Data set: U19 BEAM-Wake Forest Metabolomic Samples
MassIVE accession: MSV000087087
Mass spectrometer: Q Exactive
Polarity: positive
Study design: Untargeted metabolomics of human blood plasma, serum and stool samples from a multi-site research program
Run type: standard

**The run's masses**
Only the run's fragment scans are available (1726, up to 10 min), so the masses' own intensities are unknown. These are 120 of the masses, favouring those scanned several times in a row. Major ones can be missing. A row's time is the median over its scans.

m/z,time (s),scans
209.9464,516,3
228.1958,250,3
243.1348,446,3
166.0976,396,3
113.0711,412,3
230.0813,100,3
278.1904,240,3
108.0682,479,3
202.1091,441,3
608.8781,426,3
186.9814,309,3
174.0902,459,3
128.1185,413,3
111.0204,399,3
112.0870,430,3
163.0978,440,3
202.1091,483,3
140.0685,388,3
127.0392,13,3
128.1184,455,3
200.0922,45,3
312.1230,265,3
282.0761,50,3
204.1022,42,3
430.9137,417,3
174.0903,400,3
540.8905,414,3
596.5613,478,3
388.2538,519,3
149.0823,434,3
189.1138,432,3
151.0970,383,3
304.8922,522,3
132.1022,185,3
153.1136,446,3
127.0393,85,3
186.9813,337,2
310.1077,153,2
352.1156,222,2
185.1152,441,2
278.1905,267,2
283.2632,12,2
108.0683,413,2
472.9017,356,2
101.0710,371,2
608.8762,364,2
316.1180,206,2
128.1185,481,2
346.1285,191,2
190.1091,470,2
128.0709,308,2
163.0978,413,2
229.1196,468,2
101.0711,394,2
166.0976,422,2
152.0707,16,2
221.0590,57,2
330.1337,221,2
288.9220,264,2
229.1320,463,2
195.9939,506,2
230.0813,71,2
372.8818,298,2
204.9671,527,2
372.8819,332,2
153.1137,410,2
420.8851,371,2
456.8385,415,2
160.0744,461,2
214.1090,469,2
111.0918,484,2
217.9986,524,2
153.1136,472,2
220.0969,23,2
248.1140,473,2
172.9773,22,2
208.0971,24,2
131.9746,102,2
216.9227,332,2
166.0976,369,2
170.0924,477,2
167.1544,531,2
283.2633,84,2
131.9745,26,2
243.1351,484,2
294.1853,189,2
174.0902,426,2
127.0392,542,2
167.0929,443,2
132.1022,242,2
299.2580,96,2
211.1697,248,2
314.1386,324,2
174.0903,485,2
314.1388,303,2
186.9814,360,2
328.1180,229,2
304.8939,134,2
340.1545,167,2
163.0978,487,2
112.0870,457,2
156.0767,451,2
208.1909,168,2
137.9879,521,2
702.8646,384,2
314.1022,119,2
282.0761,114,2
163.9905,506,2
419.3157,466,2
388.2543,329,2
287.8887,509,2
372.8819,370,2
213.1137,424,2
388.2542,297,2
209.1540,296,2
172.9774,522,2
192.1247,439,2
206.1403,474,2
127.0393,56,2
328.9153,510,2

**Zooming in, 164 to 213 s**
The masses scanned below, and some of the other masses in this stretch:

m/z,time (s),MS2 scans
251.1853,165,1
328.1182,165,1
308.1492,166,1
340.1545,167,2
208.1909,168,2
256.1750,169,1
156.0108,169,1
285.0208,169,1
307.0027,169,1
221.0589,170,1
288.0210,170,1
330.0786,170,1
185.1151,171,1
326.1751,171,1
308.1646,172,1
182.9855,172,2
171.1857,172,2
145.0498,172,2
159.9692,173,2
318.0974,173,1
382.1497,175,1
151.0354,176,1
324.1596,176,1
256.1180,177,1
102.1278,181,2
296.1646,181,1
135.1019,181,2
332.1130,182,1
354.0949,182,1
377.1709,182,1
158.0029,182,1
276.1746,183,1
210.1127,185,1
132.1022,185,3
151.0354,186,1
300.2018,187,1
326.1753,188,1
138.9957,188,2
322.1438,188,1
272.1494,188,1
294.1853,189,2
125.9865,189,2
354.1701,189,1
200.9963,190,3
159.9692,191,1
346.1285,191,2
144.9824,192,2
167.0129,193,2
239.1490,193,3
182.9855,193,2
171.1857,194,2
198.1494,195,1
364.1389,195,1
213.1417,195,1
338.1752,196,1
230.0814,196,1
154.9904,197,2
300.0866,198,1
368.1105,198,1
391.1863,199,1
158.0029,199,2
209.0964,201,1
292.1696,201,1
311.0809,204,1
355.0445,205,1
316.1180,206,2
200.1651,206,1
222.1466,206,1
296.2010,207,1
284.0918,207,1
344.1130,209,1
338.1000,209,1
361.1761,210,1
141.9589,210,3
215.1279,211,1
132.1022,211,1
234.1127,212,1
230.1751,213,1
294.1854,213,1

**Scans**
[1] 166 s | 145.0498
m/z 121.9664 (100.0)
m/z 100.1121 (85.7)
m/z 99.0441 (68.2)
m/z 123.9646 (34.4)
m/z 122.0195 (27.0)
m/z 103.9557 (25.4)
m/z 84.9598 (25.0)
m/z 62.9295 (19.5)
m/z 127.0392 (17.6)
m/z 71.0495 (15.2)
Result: Ion formula C6H9O4+; adduct and structure open. Much of the strong signal is not assigned to this ion.

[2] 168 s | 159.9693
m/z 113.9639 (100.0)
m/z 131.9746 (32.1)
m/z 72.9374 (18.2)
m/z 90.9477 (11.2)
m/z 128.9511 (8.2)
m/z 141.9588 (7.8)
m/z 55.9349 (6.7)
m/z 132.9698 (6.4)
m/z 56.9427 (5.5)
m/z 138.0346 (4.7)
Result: Likely inorganic or metal-containing ion. Confidence 0.80.

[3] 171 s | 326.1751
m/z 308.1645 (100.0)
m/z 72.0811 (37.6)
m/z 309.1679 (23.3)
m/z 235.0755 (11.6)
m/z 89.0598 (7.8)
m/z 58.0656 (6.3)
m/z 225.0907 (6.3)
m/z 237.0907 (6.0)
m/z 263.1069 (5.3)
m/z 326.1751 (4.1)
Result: Ion formula C20H24NO3+; adduct and structure open. Confidence 0.96.
Peak formulas, by exact mass:
58.0656 C3H8N+
72.0811 C4H10N+
225.0907 C15H13O2+ (C5H11NO lost)
237.0907 C16H13O2+ (C4H11NO lost)
263.1069 C18H15O2+
308.1645 C20H22NO2+ (H2O lost)
326.1751 C20H24NO3+ precursor

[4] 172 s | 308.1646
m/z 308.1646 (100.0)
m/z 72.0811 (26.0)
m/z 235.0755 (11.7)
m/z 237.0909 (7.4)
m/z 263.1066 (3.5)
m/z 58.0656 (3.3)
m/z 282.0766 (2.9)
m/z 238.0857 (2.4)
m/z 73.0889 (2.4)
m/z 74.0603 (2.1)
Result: Ion formula C20H22NO2+; adduct and structure open. Confidence 0.99.
Peak formulas, by exact mass:
58.0656 C3H8N+
72.0811 C4H10N+
74.0603 C3H8NO+
235.0755 C16H11O2+ (C4H11N lost)
237.0909 C16H13O2+ (C4H9N lost)
238.0857 C15H12NO2+ (C5H10 lost)
263.1066 C18H15O2+ (C2H7N lost)
308.1646 C20H22NO2+ precursor

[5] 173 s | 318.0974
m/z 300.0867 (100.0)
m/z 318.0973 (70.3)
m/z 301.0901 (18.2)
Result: Ion C16H16NO6+, likely [M+H]+ of C16H15NO6; structure open. Confidence 0.71.
Peak formulas, by exact mass:
300.0867 C16H14NO5+ (H2O lost)
318.0973 C16H16NO6+ precursor

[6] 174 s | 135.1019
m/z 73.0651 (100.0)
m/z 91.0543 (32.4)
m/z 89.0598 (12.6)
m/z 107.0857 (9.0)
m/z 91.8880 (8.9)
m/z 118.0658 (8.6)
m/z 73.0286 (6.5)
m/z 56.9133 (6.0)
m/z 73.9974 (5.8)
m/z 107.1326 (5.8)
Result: Tentatively 2-(2-Ethoxyethoxy)ethanol, CCOCCOCCO (C6H14O3, [M+H]+). The call may need more than this one scan. Confidence 0.58.
Chance of each structure for C6H14O3 [M+H]+:
2-(2-Ethoxyethoxy)ethanol, CCOCCOCCO: 0.58
something else: 0.42
Peak formulas, by exact mass:
73.0286 C3H5O2+
73.0651 C4H9O+ (C2H6O2 lost)
89.0598 C4H9O2+ (C2H6O lost)

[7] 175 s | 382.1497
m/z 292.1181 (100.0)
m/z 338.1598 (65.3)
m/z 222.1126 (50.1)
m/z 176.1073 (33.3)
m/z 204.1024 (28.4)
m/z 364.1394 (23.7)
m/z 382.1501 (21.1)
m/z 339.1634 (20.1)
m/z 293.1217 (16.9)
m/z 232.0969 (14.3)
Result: Ion formula C18H24NO8+; adduct and structure open. Confidence 0.92.
Peak formulas, by exact mass:
176.1073 C11H14NO+
204.1024 C12H14NO2+ (C6H10O6 lost)
222.1126 C12H16NO3+ (C6H8O5 lost)
232.0969 C13H14NO3+ (C5H10O5 lost)
292.1181 C15H18NO5+ (C3H6O3 lost)
338.1598 C17H24NO6+ (CO2 lost)
364.1394 C18H22NO7+ (H2O lost)
382.1501 C18H24NO8+ precursor

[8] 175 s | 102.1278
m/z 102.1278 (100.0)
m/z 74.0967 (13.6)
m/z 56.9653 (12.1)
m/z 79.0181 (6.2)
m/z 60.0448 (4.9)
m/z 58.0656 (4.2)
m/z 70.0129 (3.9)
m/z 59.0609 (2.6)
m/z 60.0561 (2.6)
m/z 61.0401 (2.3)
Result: Ion C6H16N+, likely [M+H]+ of C6H15N; structure open.

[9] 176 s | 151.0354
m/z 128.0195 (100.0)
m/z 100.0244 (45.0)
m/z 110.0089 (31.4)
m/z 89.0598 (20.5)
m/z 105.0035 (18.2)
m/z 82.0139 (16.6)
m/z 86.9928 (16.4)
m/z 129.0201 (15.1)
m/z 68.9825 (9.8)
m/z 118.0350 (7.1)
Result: Probably not a sample metabolite as such: magnesium adduct ion, MgC5H7N2O2+. Confidence 0.79.

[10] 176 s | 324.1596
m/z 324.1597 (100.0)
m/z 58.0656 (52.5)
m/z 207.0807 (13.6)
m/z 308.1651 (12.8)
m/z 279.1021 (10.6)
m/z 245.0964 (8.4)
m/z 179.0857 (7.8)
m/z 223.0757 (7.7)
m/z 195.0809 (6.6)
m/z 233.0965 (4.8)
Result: Ion formula C20H22NO3+; adduct and structure open. Confidence 0.98.
Peak formulas, by exact mass:
58.0656 C3H8N+
179.0857 C14H11+ (C6H11NO3 lost)
195.0809 C14H11O+ (C6H11NO2 lost)
207.0807 C15H11O+ (C5H11NO2 lost)
223.0757 C15H11O2+ (C5H11NO lost)
233.0965 C17H13O+ (C3H9NO2 lost)
245.0964 C18H13O+
279.1021 C18H15O3+ (C2H7N lost)
324.1597 C20H22NO3+ precursor

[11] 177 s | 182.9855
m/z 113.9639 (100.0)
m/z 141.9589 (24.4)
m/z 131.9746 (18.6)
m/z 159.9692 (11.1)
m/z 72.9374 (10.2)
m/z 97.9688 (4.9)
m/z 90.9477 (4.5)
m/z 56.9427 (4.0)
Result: Likely inorganic or metal-containing ion. Confidence 0.80.

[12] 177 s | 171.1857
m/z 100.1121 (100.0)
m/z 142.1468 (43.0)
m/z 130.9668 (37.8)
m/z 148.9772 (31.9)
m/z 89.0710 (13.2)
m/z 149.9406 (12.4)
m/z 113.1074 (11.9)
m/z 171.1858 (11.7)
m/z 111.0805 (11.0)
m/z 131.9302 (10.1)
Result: Ion C10H23N2+, likely [M+H]+ of C10H22N2; structure open. Confidence 0.86.
Chance of each structure for C10H22N2 [M+H]+:
N,N,N',N'-tetraethylethene-1,2-diamine, CCN(C=CN(CC)CC)CC: 0.17
something else: 0.83
Peak formulas, by exact mass:
100.1121 C6H14N+ (C4H9N lost)
113.1074 C6H13N2+ (C4H10 lost)
171.1858 C10H23N2+ precursor

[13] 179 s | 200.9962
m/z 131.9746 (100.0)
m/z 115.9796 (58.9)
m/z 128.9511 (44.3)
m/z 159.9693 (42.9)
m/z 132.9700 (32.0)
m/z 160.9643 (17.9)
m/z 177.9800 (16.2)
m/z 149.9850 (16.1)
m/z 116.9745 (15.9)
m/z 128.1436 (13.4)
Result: Likely inorganic or metal-containing ion. Confidence 0.80.

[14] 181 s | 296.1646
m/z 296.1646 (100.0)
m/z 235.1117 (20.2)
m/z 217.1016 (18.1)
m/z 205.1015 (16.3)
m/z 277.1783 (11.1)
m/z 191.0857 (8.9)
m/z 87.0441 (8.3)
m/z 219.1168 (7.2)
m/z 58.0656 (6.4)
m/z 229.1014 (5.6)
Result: Ion C19H22NO2+, likely [M+H]+ of C19H21NO2; structure open. Confidence 0.93.
Peak formulas, by exact mass:
58.0656 C3H8N+
87.0441 C4H7O2+
191.0857 C15H11+ (C4H11NO2 lost)
205.1015 C16H13+ (C3H9NO2 lost)
217.1016 C17H13+
219.1168 C17H15+ (C2H7NO2 lost)
229.1014 C18H13+
235.1117 C17H15O+ (C2H7NO lost)
296.1646 C19H22NO2+ precursor

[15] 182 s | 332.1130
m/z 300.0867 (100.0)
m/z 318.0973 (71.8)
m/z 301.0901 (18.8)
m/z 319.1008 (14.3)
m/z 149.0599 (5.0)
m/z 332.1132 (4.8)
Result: Ion formula C17H18NO6+; adduct and structure open. Confidence 0.99.
Peak formulas, by exact mass:
149.0599 C9H9O2+ (C8H9NO4 lost)
300.0867 C16H14NO5+ (CH4O lost)
318.0973 C16H16NO6+ (CH2 lost)
332.1132 C17H18NO6+ precursor

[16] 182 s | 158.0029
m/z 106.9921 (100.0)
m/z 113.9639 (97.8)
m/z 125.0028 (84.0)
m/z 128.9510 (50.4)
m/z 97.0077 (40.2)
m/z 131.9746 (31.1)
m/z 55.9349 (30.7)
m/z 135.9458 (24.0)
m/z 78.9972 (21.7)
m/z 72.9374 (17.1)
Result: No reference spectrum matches. Formula: undetermined.

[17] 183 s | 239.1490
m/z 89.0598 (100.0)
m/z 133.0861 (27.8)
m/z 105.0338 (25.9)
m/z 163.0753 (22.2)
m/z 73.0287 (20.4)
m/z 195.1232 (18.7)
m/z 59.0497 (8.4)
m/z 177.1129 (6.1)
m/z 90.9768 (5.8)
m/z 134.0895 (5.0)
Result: Tentatively pentaethylene glycol, OCCOCCOCCOCCOCCO (C10H22O6, [M+H]+). Confidence 0.55. Class: Organooxygen compounds.
Chance of each structure for C10H22O6 [M+H]+:
pentaethylene glycol, OCCOCCOCCOCCOCCO: 0.55
something else: 0.45
Peak formulas, by exact mass:
59.0497 C3H7O+ (C7H16O5 lost)
73.0287 C3H5O2+
89.0598 C4H9O2+ (C6H14O4 lost)
105.0338 C7H5O+
133.0861 C6H13O3+ (C4H10O3 lost)
177.1129 C8H17O4+ (C2H6O2 lost)
195.1232 C8H19O5+ (C2H4O lost)

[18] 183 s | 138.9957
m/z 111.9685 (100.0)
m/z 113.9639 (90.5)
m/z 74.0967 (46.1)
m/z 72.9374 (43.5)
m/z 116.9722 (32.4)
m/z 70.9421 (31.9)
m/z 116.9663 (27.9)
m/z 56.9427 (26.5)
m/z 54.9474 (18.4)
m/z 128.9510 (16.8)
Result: Likely inorganic or metal-containing ion. Confidence 0.80.

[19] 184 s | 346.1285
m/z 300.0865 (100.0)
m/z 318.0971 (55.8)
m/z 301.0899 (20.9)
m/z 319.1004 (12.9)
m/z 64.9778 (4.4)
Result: Ion C18H20NO6+, likely [M+H]+ of C18H19NO6; structure open. Confidence 0.95.
Peak formulas, by exact mass:
300.0865 C16H14NO5+ (C2H6O lost)
318.0971 C16H16NO6+ (C2H4 lost)

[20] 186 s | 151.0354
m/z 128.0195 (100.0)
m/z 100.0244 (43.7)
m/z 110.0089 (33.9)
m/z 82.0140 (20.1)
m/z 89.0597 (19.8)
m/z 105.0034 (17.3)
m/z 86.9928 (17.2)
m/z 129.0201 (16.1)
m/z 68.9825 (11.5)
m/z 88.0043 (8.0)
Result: Probably not a sample metabolite as such: magnesium adduct ion, MgC5H7N2O2+. Confidence 0.79.

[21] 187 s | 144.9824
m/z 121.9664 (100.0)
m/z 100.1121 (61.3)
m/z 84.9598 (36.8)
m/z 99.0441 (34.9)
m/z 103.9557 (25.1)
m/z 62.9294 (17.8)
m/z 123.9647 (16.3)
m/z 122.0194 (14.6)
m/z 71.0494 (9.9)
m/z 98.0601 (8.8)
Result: Likely inorganic or metal-containing ion. A better scan would help confirm this. Confidence 0.78.

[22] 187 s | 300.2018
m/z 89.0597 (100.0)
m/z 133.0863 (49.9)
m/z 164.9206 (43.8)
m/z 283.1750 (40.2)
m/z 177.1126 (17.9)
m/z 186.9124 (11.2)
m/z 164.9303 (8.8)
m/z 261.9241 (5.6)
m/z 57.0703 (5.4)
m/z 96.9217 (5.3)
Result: Tentatively Hexaethylene glycol, OCCOCCOCCOCCOCCOCCO (C12H26O7, [M+NH4]+). Confidence 0.67. Class: Organooxygen compounds.
Chance of each structure for C12H26O7 [M+NH4]+:
Hexaethylene glycol, OCCOCCOCCOCCOCCOCCO: 0.67
something else: 0.33
Peak formulas, by exact mass:
57.0703 C4H9+
89.0597 C4H9O2+
133.0863 C6H13O3+
283.1750 C12H27O7+ (NH3 lost)

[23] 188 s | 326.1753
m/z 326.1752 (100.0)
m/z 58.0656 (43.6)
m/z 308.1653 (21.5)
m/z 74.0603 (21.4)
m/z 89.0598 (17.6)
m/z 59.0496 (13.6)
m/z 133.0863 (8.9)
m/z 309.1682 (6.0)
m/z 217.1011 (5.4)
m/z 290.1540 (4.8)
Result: Ion C20H24NO3+, likely [M+H]+ of C20H23NO3; structure open. Confidence 0.86. Class: Dibenzocycloheptenes.
Peak formulas, by exact mass:
58.0656 C3H8N+
59.0496 C3H7O+
74.0603 C3H8NO+
217.1011 C17H13+
290.1540 C20H20NO+ (2 H2O lost)
308.1653 C20H22NO2+ (H2O lost)
326.1752 C20H24NO3+ precursor

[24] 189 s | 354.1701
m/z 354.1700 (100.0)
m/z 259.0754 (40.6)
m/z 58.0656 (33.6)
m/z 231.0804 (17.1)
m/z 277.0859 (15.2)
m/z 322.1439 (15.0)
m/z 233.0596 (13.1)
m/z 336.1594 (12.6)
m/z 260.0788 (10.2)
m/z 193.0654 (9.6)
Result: Ion formula C21H24NO4+; adduct and structure open. Confidence 0.95.
Peak formulas, by exact mass:
58.0656 C3H8N+
193.0654 C14H9O+ (C7H15NO3 lost)
259.0754 C18H11O2+
277.0859 C18H13O3+
322.1439 C20H20NO3+ (CH4O lost)
336.1594 C21H22NO3+ (H2O lost)
354.1700 C21H24NO4+ precursor

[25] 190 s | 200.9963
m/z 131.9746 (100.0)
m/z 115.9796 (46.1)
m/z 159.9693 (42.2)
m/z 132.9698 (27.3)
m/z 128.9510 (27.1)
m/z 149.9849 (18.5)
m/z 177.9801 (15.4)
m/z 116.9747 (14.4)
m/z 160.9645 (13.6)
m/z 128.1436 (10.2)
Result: Likely inorganic or metal-containing ion. Confidence 0.80.

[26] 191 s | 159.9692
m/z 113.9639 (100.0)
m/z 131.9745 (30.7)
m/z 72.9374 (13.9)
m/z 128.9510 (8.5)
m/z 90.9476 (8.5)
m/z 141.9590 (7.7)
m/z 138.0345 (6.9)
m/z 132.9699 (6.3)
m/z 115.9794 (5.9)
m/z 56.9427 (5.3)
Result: Likely inorganic or metal-containing ion. Confidence 0.80.

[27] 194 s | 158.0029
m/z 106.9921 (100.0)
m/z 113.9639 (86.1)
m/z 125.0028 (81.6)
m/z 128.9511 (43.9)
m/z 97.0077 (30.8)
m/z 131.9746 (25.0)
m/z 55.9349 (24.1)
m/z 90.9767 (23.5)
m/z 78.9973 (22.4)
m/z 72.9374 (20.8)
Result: Likely inorganic or metal-containing ion. A better scan would help confirm this. Confidence 0.78.

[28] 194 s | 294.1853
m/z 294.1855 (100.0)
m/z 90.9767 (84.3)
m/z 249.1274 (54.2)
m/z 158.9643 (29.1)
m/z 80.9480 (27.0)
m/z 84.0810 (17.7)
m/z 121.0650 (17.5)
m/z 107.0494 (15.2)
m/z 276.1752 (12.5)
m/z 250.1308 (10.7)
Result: Ion C20H24NO+, likely [M+H]+ of C20H23NO; structure open. Confidence 0.79. Class: Dibenzocycloheptenes.
Chance of each structure for C20H23NO [M+H]+:
CN(C)CCC=C1c2ccccc2CCc2cc(O)ccc21: 0.09
CN(C)CCC=C1c2ccccc2CCc2ccc(O)cc21: 0.08
something else: 0.83
Peak formulas, by exact mass:
84.0810 C5H10N+
107.0494 C7H7O+ (C13H17N lost)
121.0650 C8H9O+ (C12H15N lost)
249.1274 C18H17O+ (C2H7N lost)
276.1752 C20H22N+ (H2O lost)
294.1855 C20H24NO+ precursor

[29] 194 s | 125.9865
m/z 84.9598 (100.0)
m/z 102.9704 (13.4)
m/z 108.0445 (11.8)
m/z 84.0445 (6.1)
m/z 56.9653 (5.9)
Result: Probably not a sample metabolite as such: calcium adduct ion, CaC3H4NO2+. Confidence 0.65.

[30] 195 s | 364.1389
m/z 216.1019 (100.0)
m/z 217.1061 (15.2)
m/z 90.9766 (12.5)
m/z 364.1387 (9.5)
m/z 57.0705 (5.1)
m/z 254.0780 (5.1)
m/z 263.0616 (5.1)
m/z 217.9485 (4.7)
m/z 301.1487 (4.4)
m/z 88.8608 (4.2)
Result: Ion formula C18H22NO7+; adduct and structure open. A better scan would help confirm this. Confidence 0.97.
Peak formulas, by exact mass:
57.0705 C4H9+
216.1019 C13H14NO2+ (C5H8O5 lost)
364.1387 C18H22NO7+ precursor

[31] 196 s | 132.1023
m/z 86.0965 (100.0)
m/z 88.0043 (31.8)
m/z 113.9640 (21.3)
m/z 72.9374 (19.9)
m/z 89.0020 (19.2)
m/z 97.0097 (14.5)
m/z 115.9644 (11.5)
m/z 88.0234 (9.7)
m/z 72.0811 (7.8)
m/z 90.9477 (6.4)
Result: Ion C6H14NO2+, likely [M+H]+ of C6H13NO2; structure open. Much of the strong signal is not assigned to this ion.

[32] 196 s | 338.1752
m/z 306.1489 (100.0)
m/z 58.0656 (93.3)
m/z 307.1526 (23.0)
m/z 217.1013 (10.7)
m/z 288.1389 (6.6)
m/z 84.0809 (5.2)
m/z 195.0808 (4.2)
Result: Ion formula C21H24NO3+; adduct and structure open. Confidence 0.94.
Peak formulas, by exact mass:
58.0656 C3H8N+
84.0809 C5H10N+
195.0808 C14H11O+ (C7H13NO2 lost)
217.1013 C17H13+ (C4H11NO3 lost)
288.1389 C20H18NO+
306.1489 C20H20NO2+ (CH4O lost)

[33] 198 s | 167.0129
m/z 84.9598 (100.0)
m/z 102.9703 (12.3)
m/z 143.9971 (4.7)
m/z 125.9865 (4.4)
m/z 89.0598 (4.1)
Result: Likely inorganic or metal-containing ion. Confidence 0.80.

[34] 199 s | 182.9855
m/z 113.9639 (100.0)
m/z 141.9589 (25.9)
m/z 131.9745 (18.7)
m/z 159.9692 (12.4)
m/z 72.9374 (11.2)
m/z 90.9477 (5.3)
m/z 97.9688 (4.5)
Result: Likely inorganic or metal-containing ion. Confidence 0.80.

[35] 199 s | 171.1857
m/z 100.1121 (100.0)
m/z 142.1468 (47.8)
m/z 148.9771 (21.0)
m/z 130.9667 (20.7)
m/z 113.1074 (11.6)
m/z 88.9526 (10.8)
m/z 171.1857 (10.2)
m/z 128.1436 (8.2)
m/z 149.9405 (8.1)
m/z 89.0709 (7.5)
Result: Ion C10H23N2+, likely [M+H]+ of C10H22N2; structure open. Confidence 0.87.
Chance of each structure for C10H22N2 [M+H]+:
N,N,N',N'-tetraethylethene-1,2-diamine, CCN(C=CN(CC)CC)CC: 0.17
something else: 0.83
Peak formulas, by exact mass:
100.1121 C6H14N+ (C4H9N lost)
113.1074 C6H13N2+ (C4H10 lost)
128.1436 C8H18N+ (C2H5N lost)
171.1857 C10H23N2+ precursor

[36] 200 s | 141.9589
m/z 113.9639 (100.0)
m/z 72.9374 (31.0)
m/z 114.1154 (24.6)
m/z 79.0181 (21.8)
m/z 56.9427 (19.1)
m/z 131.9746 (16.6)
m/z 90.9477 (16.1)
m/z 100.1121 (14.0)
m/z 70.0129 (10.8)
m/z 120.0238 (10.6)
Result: Likely inorganic or metal-containing ion. Confidence 0.80.

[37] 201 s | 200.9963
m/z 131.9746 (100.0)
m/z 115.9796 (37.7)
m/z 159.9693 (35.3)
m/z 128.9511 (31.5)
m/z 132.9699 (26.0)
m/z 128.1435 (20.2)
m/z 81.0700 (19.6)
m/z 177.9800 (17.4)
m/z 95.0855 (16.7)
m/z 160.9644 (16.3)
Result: Likely inorganic or metal-containing ion. Confidence 0.80.

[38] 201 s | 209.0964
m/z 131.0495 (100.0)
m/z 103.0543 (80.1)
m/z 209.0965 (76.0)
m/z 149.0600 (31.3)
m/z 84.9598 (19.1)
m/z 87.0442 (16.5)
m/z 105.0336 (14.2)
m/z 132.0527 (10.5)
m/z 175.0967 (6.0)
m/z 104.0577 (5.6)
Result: Ion C15H13O+, likely [M+H]+ of C15H12O; structure open. Confidence 0.95.
Chance of each structure for C15H12O [M+H]+:
Chalcone, O=C(C=Cc1ccccc1)c1ccccc1: 0.12
O=C1CC(c2ccccc2)c2ccccc21: 0.12
3,3-diphenylprop-1-en-1-one, O=C=CC(c1ccccc1)c1ccccc1: 0.05
something else: 0.71
Peak formulas, by exact mass:
103.0543 C8H7+ (C7H6O lost)
105.0336 C7H5O+ (C8H8 lost)
131.0495 C9H7O+ (C6H6 lost)
209.0965 C15H13O+ precursor

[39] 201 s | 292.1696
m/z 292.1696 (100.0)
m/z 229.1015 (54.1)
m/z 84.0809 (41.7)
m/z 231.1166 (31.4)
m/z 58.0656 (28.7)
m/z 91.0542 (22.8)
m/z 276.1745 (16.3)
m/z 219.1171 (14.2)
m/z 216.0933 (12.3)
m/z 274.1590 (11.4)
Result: Ion C20H22NO+, likely [M+H]+ of C20H21NO; structure open. Confidence 0.84. Class: Dibenzocycloheptenes.
Chance of each structure for C20H21NO [M+H]+:
CN(C)CCC=C1c2ccccc2C2OC2c2ccccc21: 0.35
something else: 0.65
Peak formulas, by exact mass:
58.0656 C3H8N+
84.0809 C5H10N+
91.0542 C7H7+
216.0933 C17H12+•
219.1171 C17H15+ (C3H7NO lost)
229.1015 C18H13+
231.1166 C18H15+ (C2H7NO lost)
274.1590 C20H20N+ (H2O lost)
292.1696 C20H22NO+ precursor

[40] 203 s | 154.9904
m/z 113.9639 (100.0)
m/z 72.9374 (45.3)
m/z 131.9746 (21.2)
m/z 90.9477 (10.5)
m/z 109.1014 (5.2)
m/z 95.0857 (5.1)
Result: Likely inorganic or metal-containing ion. Confidence 0.80.

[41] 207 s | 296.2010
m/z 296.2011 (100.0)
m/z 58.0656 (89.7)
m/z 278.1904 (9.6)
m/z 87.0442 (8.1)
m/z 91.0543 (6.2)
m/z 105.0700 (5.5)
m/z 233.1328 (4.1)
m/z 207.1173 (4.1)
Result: Ion formula C20H26NO+; adduct and structure open. Confidence 1.00.
Peak formulas, by exact mass:
58.0656 C3H8N+
91.0543 C7H7+
105.0700 C8H9+ (C12H17NO lost)
207.1173 C16H15+ (C4H11NO lost)
233.1328 C18H17+
278.1904 C20H24N+ (H2O lost)
296.2011 C20H26NO+ precursor

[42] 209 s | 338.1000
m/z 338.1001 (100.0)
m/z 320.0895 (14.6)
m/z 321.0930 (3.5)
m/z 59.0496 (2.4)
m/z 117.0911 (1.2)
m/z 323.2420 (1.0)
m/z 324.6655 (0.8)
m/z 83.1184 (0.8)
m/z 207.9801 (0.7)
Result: Ion C17H17NNaO5+, likely [M+Na]+ of C17H17NO5; structure open. This ion alone may not settle the call. Confidence 0.91.
Peak formulas, by exact mass:
59.0496 C3H7O+
320.0895 C17H15NNaO4+ (H2O lost)
338.1001 C17H17NNaO5+ precursor

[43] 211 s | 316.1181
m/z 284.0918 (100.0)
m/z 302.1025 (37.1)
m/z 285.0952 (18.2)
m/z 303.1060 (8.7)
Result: Comes out with scan 42, and the two masses fit one molecule, C17H17NO5, as [M+Na]+ there and [M+H]+ here. That would make the ion C17H18NO5+.
Peak formulas, by exact mass:
284.0918 C16H14NO4+ (CH4O lost)
302.1025 C16H16NO5+ (CH2 lost)

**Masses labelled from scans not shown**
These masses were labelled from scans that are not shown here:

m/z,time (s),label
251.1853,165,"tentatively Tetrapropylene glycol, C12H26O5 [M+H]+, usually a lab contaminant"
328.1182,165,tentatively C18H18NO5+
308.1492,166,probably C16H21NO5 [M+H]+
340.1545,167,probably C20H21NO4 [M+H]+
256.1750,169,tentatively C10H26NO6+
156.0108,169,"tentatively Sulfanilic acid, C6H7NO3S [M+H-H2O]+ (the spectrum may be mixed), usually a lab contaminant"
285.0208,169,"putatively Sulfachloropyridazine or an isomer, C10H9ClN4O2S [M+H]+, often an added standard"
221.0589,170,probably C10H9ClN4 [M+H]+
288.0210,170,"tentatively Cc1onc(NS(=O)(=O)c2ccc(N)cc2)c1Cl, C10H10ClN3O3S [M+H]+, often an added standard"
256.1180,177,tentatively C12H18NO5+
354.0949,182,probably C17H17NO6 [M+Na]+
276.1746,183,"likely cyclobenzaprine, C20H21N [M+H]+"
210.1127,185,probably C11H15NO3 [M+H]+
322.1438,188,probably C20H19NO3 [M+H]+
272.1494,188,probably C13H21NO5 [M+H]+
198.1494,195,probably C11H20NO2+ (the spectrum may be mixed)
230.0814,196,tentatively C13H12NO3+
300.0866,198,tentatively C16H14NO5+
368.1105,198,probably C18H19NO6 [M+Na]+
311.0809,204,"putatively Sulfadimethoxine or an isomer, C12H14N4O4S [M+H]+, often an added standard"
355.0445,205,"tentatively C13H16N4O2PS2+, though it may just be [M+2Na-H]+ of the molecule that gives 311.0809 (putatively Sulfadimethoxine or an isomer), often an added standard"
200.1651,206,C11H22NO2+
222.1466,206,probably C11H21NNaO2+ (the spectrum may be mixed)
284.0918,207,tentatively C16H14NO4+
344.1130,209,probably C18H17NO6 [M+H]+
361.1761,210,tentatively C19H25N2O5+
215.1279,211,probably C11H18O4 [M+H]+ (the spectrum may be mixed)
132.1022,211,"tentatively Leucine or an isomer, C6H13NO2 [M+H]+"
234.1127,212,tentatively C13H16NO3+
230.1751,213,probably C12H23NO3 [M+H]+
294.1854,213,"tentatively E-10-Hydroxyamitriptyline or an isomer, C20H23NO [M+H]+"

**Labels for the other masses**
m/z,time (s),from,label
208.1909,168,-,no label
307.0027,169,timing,"probably [M+Na]+ of the molecule that gives 285.0208 (putatively Sulfachloropyridazine or an isomer), often an added standard"
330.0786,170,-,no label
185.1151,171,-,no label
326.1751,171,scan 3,C20H24NO3+
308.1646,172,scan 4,C20H22NO2+
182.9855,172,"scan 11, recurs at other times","probably an inorganic or metal-containing ion (perhaps background, or a peak's tail)"
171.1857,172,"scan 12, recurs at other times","probably C10H22N2 [M+H]+ (perhaps background, or a peak's tail)"
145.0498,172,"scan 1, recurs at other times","probably C6H9O4+ (the spectrum may be mixed) (perhaps background, or a peak's tail)"
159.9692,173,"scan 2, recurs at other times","probably an inorganic or metal-containing ion (perhaps background, or a peak's tail)"
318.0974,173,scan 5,probably C16H15NO6 [M+H]+
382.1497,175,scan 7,C18H24NO8+
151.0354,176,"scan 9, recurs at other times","probably a magnesium adduct ion (perhaps background, or a peak's tail)"
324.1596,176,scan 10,C20H22NO3+
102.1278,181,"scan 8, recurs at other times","probably C6H15N [M+H]+ (perhaps background, or a peak's tail)"
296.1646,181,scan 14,probably C19H21NO2 [M+H]+
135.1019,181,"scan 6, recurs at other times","tentatively 2-(2-Ethoxyethoxy)ethanol, C6H14O3 [M+H]+, usually a lab contaminant (perhaps background, or a peak's tail)"
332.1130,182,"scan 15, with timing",probably [M+H]+ of the molecule that gives 354.0949 (C17H17NO6)
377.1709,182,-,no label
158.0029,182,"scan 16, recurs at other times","no label (perhaps background, or a peak's tail)"
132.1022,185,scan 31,probably C6H13NO2 [M+H]+ (the spectrum may be mixed)
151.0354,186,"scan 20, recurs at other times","probably a magnesium adduct ion (perhaps background, or a peak's tail)"
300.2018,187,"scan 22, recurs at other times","tentatively Hexaethylene glycol, C12H26O7 [M+NH4]+, usually a lab contaminant (perhaps background, or a peak's tail)"
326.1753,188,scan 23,probably C20H23NO3 [M+H]+
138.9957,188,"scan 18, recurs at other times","probably an inorganic or metal-containing ion (perhaps background, or a peak's tail)"
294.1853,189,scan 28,probably C20H23NO [M+H]+
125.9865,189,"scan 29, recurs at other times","probably a calcium adduct ion (perhaps background, or a peak's tail)"
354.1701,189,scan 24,C21H24NO4+
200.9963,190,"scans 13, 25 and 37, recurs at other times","probably an inorganic or metal-containing ion (perhaps background, or a peak's tail)"
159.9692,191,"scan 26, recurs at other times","probably an inorganic or metal-containing ion (perhaps background, or a peak's tail)"
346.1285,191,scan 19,probably C18H19NO6 [M+H]+
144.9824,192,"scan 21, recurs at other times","probably an inorganic or metal-containing ion (perhaps background, or a peak's tail)"
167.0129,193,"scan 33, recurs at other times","probably an inorganic or metal-containing ion (perhaps background, or a peak's tail)"
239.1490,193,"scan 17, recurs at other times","tentatively pentaethylene glycol, C10H22O6 [M+H]+, usually a lab contaminant (perhaps background, or a peak's tail)"
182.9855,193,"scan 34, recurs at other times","probably an inorganic or metal-containing ion (perhaps background, or a peak's tail)"
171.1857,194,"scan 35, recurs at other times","probably C10H22N2 [M+H]+ (perhaps background, or a peak's tail)"
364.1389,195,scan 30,probably C18H22NO7+
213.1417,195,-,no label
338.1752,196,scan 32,C21H24NO3+
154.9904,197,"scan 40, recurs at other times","probably an inorganic or metal-containing ion (perhaps background, or a peak's tail)"
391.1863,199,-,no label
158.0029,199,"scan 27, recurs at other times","probably an inorganic or metal-containing ion (perhaps background, or a peak's tail)"
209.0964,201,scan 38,probably C15H12O [M+H]+
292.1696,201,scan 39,probably C20H21NO [M+H]+
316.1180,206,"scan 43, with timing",probably [M+H]+ of the molecule that gives 338.1000 (C17H17NO5)
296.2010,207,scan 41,C20H26NO+
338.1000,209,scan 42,probably C17H17NO5 [M+Na]+
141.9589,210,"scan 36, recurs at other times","probably an inorganic or metal-containing ion (perhaps background, or a peak's tail)"

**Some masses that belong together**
- At 169 s, 2 masses probably come from one molecule, putatively Sulfachloropyridazine or an isomer (C10H9ClN4O2S), often an added standard: 285.0208 [M+H]+ and 307.0027 [M+Na]+.
- At 182 s, 2 masses probably come from one molecule, C17H17NO6: 354.0949 [M+Na]+ and 332.1130 [M+H]+.
- At 209 s, 2 masses probably come from one molecule, C17H17NO5: 338.1000 [M+Na]+ and 316.1180 [M+H]+.